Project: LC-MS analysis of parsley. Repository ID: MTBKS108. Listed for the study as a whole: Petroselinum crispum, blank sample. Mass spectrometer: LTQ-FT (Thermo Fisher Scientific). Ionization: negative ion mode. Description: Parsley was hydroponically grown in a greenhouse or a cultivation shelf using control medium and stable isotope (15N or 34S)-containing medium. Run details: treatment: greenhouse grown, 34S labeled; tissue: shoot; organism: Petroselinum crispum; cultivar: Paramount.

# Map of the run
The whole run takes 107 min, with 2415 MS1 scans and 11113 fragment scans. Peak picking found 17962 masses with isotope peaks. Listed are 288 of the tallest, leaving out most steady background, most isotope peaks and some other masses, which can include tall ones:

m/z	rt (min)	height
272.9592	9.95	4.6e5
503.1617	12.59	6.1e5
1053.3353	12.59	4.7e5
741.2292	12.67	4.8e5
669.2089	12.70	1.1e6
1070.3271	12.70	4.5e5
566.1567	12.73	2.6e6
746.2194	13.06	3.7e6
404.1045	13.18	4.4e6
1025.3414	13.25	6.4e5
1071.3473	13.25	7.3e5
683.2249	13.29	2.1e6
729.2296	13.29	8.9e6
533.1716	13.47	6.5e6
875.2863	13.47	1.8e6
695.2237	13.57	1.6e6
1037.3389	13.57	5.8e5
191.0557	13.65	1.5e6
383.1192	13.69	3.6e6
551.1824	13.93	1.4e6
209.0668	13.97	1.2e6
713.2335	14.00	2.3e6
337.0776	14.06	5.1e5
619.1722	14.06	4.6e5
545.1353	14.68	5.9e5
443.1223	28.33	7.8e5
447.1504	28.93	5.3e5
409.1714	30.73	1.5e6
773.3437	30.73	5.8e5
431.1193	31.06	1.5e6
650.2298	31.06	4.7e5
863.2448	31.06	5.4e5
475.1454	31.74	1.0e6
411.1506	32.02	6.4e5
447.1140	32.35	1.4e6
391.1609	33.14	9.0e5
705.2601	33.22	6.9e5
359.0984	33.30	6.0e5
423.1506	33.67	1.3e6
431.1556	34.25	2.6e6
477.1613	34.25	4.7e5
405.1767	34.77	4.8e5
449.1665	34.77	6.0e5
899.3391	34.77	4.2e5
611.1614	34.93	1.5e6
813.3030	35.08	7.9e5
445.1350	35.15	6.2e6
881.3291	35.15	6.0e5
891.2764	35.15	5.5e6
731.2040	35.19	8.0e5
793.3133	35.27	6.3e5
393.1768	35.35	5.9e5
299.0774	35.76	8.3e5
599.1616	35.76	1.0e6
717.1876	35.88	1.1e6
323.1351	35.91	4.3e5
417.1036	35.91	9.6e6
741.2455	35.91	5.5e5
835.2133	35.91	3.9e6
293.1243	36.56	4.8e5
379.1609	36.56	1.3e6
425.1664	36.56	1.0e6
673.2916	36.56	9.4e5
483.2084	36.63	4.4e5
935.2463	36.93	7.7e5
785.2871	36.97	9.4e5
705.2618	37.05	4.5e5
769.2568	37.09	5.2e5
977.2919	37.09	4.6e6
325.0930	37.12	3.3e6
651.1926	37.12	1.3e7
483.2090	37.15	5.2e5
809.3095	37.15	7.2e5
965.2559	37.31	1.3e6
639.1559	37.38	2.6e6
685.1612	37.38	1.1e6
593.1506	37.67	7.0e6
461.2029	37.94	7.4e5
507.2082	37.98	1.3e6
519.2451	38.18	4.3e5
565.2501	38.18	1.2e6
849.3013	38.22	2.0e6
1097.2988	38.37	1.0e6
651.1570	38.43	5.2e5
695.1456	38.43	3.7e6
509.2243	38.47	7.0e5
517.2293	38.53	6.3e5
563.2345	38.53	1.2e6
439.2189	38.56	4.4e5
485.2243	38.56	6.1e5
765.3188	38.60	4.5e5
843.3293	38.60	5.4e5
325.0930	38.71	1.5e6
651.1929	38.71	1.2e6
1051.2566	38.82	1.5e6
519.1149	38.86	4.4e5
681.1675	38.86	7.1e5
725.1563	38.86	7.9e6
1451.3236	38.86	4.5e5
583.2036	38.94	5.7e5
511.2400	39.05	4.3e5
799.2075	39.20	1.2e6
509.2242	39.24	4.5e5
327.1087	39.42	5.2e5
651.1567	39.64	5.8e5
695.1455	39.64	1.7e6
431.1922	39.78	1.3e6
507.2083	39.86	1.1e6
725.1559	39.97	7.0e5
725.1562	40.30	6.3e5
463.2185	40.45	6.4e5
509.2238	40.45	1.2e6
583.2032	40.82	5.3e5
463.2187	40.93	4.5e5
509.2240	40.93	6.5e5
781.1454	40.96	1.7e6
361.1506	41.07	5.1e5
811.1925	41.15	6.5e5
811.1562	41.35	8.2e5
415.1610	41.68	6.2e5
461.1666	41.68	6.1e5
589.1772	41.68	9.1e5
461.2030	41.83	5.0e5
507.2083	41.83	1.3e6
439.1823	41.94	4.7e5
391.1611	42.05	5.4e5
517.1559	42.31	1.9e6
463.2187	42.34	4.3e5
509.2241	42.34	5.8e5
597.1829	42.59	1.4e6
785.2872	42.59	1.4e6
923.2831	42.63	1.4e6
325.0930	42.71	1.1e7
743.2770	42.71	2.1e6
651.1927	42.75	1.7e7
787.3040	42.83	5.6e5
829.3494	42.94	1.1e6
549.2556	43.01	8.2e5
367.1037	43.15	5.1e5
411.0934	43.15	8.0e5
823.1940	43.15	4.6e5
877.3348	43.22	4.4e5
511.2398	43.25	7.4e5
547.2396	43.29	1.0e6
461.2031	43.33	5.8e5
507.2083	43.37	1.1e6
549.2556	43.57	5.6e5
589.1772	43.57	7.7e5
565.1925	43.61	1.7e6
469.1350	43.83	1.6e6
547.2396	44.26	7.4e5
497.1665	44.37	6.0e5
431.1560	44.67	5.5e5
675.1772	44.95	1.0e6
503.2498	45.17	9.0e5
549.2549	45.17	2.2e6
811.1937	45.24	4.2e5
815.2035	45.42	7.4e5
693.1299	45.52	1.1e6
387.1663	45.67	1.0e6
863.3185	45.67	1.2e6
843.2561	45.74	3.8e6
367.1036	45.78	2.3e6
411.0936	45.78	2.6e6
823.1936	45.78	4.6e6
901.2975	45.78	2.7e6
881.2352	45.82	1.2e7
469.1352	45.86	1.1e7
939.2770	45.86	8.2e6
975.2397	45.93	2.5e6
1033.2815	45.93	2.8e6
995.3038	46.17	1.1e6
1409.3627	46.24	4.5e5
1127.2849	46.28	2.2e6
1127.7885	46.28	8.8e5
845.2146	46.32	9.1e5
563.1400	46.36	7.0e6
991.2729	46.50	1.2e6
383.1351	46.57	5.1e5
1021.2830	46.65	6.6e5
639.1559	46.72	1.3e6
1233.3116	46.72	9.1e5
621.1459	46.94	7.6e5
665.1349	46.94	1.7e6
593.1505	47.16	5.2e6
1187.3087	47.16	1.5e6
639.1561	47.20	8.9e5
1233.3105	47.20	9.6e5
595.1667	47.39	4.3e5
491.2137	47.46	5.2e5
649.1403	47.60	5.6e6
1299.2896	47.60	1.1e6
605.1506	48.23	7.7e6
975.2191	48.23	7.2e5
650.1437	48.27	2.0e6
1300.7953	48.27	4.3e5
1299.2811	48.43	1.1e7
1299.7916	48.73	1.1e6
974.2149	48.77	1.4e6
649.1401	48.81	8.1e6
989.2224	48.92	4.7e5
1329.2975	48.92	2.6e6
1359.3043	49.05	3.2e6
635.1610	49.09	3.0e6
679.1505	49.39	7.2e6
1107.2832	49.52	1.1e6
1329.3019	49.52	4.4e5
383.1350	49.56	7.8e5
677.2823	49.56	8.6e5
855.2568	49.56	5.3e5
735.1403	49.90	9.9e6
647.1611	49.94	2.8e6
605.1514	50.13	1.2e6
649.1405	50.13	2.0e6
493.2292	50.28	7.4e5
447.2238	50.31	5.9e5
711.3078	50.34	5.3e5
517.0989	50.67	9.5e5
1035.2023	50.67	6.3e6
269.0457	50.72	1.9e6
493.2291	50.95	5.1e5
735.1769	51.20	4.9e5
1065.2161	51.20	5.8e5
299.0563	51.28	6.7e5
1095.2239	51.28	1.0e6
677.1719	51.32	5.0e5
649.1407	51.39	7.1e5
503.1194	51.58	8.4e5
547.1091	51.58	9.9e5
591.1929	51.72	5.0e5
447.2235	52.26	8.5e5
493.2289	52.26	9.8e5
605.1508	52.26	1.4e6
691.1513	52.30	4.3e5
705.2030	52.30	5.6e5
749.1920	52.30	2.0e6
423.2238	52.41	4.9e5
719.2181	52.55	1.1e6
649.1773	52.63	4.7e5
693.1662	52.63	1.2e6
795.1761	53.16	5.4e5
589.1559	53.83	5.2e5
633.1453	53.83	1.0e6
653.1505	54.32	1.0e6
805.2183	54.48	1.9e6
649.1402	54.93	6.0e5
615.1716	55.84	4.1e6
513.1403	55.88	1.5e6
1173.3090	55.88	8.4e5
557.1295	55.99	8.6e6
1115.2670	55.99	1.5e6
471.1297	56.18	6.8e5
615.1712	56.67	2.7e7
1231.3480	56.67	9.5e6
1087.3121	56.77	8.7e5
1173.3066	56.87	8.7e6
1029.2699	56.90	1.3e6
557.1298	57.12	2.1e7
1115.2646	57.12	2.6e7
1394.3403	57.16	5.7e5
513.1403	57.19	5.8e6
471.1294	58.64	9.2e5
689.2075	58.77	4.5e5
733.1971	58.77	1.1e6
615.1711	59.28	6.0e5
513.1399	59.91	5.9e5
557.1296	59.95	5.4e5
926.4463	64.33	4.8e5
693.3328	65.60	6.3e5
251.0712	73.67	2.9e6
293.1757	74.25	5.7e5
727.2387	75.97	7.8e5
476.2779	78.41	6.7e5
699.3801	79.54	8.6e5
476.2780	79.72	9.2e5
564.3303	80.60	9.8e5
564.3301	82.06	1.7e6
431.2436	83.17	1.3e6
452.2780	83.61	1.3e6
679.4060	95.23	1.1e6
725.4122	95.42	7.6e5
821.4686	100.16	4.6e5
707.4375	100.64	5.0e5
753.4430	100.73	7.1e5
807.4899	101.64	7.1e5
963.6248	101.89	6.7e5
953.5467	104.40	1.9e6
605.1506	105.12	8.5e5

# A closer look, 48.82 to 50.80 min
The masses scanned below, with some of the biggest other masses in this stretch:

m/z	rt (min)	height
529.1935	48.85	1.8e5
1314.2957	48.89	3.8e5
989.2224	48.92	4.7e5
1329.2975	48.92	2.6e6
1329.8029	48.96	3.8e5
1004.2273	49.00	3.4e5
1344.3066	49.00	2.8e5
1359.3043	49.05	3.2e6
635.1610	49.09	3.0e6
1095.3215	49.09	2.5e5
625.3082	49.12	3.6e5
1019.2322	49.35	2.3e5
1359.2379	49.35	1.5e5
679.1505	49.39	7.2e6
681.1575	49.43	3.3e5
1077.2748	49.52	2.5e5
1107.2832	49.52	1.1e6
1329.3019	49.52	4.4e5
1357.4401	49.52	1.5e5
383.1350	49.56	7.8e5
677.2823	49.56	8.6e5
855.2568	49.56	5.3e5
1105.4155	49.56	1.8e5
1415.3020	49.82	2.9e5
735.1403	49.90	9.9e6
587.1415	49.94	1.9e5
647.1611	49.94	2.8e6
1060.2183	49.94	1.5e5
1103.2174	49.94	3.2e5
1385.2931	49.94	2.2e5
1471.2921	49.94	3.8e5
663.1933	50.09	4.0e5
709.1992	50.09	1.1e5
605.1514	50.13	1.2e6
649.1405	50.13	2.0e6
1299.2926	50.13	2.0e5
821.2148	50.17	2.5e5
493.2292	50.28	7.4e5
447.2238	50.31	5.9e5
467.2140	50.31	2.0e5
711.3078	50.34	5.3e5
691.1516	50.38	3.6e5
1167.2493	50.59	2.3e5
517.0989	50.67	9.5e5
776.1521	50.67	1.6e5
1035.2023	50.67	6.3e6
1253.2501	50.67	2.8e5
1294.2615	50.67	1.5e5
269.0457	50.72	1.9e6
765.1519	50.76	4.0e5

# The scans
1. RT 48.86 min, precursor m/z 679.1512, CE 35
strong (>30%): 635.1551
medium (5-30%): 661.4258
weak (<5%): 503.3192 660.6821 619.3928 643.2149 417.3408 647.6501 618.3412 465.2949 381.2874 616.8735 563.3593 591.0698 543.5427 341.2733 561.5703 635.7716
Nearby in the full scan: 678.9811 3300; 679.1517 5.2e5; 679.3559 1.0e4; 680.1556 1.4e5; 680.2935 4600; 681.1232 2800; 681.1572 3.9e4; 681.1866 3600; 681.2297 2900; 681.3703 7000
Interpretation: Tentative composition C30H31O18-. A better scan would help confirm this.

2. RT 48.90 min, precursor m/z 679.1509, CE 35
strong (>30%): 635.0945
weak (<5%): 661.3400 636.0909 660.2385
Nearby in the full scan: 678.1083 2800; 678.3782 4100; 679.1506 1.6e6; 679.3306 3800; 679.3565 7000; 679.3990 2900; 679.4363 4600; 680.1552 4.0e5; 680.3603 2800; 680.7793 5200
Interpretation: Tentative composition C30H31O18-. A better scan would help confirm this.

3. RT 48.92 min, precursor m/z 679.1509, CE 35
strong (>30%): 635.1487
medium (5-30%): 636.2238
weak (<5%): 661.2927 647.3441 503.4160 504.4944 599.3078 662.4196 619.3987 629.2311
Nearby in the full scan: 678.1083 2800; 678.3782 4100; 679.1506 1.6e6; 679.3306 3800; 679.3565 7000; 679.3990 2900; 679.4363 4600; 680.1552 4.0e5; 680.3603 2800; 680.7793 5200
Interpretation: Tentative composition C30H31O18-. A better scan would help confirm this. Much of the strong signal is not assigned to this ion.

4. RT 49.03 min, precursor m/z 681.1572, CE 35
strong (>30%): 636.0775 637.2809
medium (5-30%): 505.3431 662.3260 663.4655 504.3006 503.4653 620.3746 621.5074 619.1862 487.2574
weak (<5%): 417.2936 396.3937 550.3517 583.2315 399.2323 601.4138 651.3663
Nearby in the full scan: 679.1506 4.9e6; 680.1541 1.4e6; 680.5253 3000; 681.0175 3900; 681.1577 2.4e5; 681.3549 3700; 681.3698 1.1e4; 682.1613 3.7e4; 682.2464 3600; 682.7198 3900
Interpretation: Tentative composition C30H31O18-. The selected precursor is its M+2 isotope peak.

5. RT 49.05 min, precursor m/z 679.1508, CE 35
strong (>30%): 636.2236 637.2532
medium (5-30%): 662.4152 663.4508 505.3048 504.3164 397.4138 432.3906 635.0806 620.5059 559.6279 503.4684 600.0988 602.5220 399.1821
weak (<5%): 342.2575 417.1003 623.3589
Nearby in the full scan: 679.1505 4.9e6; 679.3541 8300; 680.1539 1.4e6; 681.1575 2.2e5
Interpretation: Tentative composition C30H31O18-. Much of the strong signal is not assigned to this ion.

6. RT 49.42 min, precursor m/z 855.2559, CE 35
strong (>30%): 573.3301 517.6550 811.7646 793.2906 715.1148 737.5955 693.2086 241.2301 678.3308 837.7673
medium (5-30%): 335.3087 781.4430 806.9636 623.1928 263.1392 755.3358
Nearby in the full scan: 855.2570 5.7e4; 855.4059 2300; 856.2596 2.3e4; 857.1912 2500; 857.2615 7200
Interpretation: Tentative composition C38H47O22-. A better scan would help confirm this. Much of the strong signal is not assigned to this ion.

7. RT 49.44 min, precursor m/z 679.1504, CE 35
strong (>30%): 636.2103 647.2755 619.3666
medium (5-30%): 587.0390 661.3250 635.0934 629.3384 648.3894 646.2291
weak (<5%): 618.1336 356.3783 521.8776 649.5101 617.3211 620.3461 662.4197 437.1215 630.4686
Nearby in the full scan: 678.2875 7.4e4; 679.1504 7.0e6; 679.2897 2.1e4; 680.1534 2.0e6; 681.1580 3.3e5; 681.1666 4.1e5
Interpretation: Tentative composition C30H31O18-. A better scan would help confirm this. Much of the strong signal is not assigned to this ion.

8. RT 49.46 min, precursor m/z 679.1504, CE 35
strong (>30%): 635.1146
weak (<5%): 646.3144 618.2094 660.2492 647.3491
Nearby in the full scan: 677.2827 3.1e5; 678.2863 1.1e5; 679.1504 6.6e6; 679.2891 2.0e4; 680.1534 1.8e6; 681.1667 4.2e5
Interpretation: Tentative composition C30H31O18-. A better scan would help confirm this. Much of the strong signal is not assigned to this ion.

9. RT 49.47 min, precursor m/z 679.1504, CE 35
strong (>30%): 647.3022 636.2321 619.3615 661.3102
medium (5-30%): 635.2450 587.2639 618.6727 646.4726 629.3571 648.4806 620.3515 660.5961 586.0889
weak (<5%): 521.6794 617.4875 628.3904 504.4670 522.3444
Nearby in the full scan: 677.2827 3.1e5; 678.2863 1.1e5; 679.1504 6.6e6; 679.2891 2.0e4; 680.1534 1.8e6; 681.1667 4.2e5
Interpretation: Tentative composition C30H31O18-. A better scan would help confirm this. Much of the strong signal is not assigned to this ion.

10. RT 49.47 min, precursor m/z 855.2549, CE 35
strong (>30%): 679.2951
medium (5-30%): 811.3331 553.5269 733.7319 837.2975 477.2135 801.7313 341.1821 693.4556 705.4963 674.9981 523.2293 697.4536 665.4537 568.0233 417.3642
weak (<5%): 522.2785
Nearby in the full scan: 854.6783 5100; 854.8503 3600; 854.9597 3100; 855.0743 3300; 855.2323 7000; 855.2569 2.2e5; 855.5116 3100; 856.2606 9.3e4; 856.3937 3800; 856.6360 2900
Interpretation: Tentative composition C38H47O22-. A better scan would help confirm this.

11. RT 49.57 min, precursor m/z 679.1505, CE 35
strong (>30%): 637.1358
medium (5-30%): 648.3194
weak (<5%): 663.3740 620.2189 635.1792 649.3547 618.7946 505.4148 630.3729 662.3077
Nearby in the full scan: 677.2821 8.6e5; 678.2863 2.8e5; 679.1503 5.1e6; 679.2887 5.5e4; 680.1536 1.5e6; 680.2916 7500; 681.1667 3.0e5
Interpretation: Tentative composition C30H31O18-. A better scan would help confirm this.

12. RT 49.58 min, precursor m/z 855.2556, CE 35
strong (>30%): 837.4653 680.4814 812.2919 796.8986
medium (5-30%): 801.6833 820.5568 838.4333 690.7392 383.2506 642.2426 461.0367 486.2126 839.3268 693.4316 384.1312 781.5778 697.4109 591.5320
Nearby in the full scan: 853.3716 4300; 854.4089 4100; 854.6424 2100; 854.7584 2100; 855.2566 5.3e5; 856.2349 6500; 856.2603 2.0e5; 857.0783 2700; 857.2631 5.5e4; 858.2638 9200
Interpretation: Tentative composition C38H47O22-. A better scan would help confirm this. Much of the strong signal is not assigned to this ion.

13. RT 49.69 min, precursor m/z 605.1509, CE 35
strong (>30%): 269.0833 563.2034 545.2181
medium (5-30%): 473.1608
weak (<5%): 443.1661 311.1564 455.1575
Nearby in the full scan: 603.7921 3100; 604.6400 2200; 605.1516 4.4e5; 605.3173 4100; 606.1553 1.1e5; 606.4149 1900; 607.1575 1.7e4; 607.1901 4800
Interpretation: The ion is C28H29O15-. A better scan would help confirm this. Much of the strong signal is not assigned to this ion.

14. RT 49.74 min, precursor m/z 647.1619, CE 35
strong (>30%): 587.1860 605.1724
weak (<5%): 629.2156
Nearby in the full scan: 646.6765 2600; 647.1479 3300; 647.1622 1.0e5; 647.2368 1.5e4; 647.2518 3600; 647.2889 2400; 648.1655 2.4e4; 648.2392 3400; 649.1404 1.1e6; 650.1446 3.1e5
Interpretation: The ion is C30H31O16-. A better scan would help confirm this. Much of the strong signal is not assigned to this ion.

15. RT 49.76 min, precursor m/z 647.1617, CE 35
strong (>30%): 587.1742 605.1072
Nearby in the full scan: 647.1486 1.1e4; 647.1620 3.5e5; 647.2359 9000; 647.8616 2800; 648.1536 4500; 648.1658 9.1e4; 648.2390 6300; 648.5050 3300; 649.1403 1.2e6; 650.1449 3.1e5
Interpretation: The ion is C30H31O16-. A better scan would help confirm this.

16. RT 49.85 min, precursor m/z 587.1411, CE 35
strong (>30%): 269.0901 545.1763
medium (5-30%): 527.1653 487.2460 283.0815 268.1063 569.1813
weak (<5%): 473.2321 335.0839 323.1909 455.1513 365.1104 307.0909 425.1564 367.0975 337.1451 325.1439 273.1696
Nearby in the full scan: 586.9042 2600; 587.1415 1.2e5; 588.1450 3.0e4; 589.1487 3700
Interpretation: The ion is C28H27O14-. Another ion of the same compound would help confirm this.

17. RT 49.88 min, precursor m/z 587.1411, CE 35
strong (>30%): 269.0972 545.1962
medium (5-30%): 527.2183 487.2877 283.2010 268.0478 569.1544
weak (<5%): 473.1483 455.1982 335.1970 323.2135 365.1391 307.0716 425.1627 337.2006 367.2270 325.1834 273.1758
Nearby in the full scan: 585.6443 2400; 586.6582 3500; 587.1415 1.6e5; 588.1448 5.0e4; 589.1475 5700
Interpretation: The ion is C28H27O14-. Another ion of the same compound would help confirm this.
Assigned peaks:
- 269.0972 C20H13O-

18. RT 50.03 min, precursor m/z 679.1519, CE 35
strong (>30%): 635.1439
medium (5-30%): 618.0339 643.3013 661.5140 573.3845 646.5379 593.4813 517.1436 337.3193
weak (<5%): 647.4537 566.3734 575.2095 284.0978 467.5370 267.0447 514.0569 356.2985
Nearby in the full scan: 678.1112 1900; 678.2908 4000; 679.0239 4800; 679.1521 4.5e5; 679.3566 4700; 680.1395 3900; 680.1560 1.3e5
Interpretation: Tentative composition C30H31O18-. A better scan would help confirm this. Much of the strong signal is not assigned to this ion.

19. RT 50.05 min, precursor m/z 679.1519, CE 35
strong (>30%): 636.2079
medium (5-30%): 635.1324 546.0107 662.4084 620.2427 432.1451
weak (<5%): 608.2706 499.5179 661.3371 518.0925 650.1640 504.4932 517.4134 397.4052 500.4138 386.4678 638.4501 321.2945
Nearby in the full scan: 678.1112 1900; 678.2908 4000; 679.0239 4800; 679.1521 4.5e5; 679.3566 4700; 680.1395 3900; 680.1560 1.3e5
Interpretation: Tentative composition C30H31O18-. A better scan would help confirm this. Much of the strong signal is not assigned to this ion.

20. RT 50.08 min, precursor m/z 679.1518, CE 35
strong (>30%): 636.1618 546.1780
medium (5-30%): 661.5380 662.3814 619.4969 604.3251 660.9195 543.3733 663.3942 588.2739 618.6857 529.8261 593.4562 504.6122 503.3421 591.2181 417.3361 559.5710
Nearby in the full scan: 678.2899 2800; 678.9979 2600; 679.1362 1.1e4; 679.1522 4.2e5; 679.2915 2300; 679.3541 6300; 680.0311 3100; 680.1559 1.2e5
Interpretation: Tentative composition C30H31O18-. Much of the strong signal is not assigned to this ion.

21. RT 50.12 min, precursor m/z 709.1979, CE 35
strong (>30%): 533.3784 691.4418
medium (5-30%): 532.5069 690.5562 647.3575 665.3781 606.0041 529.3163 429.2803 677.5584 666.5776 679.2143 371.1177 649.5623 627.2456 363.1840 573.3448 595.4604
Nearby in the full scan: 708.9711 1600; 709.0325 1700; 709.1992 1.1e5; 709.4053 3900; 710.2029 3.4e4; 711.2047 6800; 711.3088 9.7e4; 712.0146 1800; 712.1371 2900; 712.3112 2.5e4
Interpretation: Tentative composition C32H37O18-. Much of the strong signal is not assigned to this ion.

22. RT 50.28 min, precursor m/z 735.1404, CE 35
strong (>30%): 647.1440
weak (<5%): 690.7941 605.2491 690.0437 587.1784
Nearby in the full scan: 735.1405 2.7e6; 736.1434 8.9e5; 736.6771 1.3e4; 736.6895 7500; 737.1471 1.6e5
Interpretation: Ranked ion formulas (unconfirmed): C32H31O20-, score 0.86. If right, neutral C32H32O20, [M-H]-. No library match.

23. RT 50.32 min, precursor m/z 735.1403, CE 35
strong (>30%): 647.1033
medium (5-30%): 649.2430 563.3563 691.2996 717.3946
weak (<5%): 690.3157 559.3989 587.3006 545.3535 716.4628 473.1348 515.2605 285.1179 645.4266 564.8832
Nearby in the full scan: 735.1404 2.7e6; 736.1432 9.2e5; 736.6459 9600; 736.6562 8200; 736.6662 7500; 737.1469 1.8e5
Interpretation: Ranked ion formulas (unconfirmed): C32H31O20-, score 0.46; C25H36O23P-, score 0.12. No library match.

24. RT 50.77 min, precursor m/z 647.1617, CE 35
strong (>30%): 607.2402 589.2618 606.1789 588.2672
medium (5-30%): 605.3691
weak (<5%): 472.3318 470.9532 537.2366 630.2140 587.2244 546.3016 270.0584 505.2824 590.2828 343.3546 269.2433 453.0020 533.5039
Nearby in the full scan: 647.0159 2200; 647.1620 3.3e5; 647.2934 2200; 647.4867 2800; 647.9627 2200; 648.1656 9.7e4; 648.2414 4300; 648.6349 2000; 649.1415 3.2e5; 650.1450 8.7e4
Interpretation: Tentative composition C30H31O16-. A better scan would help confirm this. Much of the strong signal is not assigned to this ion.

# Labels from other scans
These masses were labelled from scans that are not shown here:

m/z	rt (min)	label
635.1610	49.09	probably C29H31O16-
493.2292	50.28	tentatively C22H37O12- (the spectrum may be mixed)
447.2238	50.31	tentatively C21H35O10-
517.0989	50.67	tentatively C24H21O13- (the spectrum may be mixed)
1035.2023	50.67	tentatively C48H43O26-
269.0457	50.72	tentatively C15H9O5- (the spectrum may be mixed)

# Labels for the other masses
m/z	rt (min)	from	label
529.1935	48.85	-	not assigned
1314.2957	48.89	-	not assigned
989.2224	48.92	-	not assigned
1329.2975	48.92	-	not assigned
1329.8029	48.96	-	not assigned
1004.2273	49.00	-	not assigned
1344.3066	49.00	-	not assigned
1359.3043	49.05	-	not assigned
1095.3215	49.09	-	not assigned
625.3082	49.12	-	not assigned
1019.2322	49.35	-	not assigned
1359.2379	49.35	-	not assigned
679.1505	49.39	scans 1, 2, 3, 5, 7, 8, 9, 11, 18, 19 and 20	tentatively C30H31O18-
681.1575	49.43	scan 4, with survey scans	probably an isotope peak of 679.1505
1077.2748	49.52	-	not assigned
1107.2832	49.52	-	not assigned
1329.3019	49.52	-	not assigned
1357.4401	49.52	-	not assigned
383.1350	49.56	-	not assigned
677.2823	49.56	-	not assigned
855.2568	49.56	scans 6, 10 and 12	tentatively C38H47O22- (the spectrum may be mixed)
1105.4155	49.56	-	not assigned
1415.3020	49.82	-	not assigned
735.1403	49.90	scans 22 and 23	not assigned
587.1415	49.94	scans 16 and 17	probably C28H27O14-
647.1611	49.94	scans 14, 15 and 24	probably C30H31O16- (the spectrum may be mixed)
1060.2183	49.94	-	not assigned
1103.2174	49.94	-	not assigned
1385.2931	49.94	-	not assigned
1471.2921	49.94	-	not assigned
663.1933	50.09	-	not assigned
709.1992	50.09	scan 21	tentatively C32H37O18- (the spectrum may be mixed)
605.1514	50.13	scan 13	probably C28H29O15- (the spectrum may be mixed)
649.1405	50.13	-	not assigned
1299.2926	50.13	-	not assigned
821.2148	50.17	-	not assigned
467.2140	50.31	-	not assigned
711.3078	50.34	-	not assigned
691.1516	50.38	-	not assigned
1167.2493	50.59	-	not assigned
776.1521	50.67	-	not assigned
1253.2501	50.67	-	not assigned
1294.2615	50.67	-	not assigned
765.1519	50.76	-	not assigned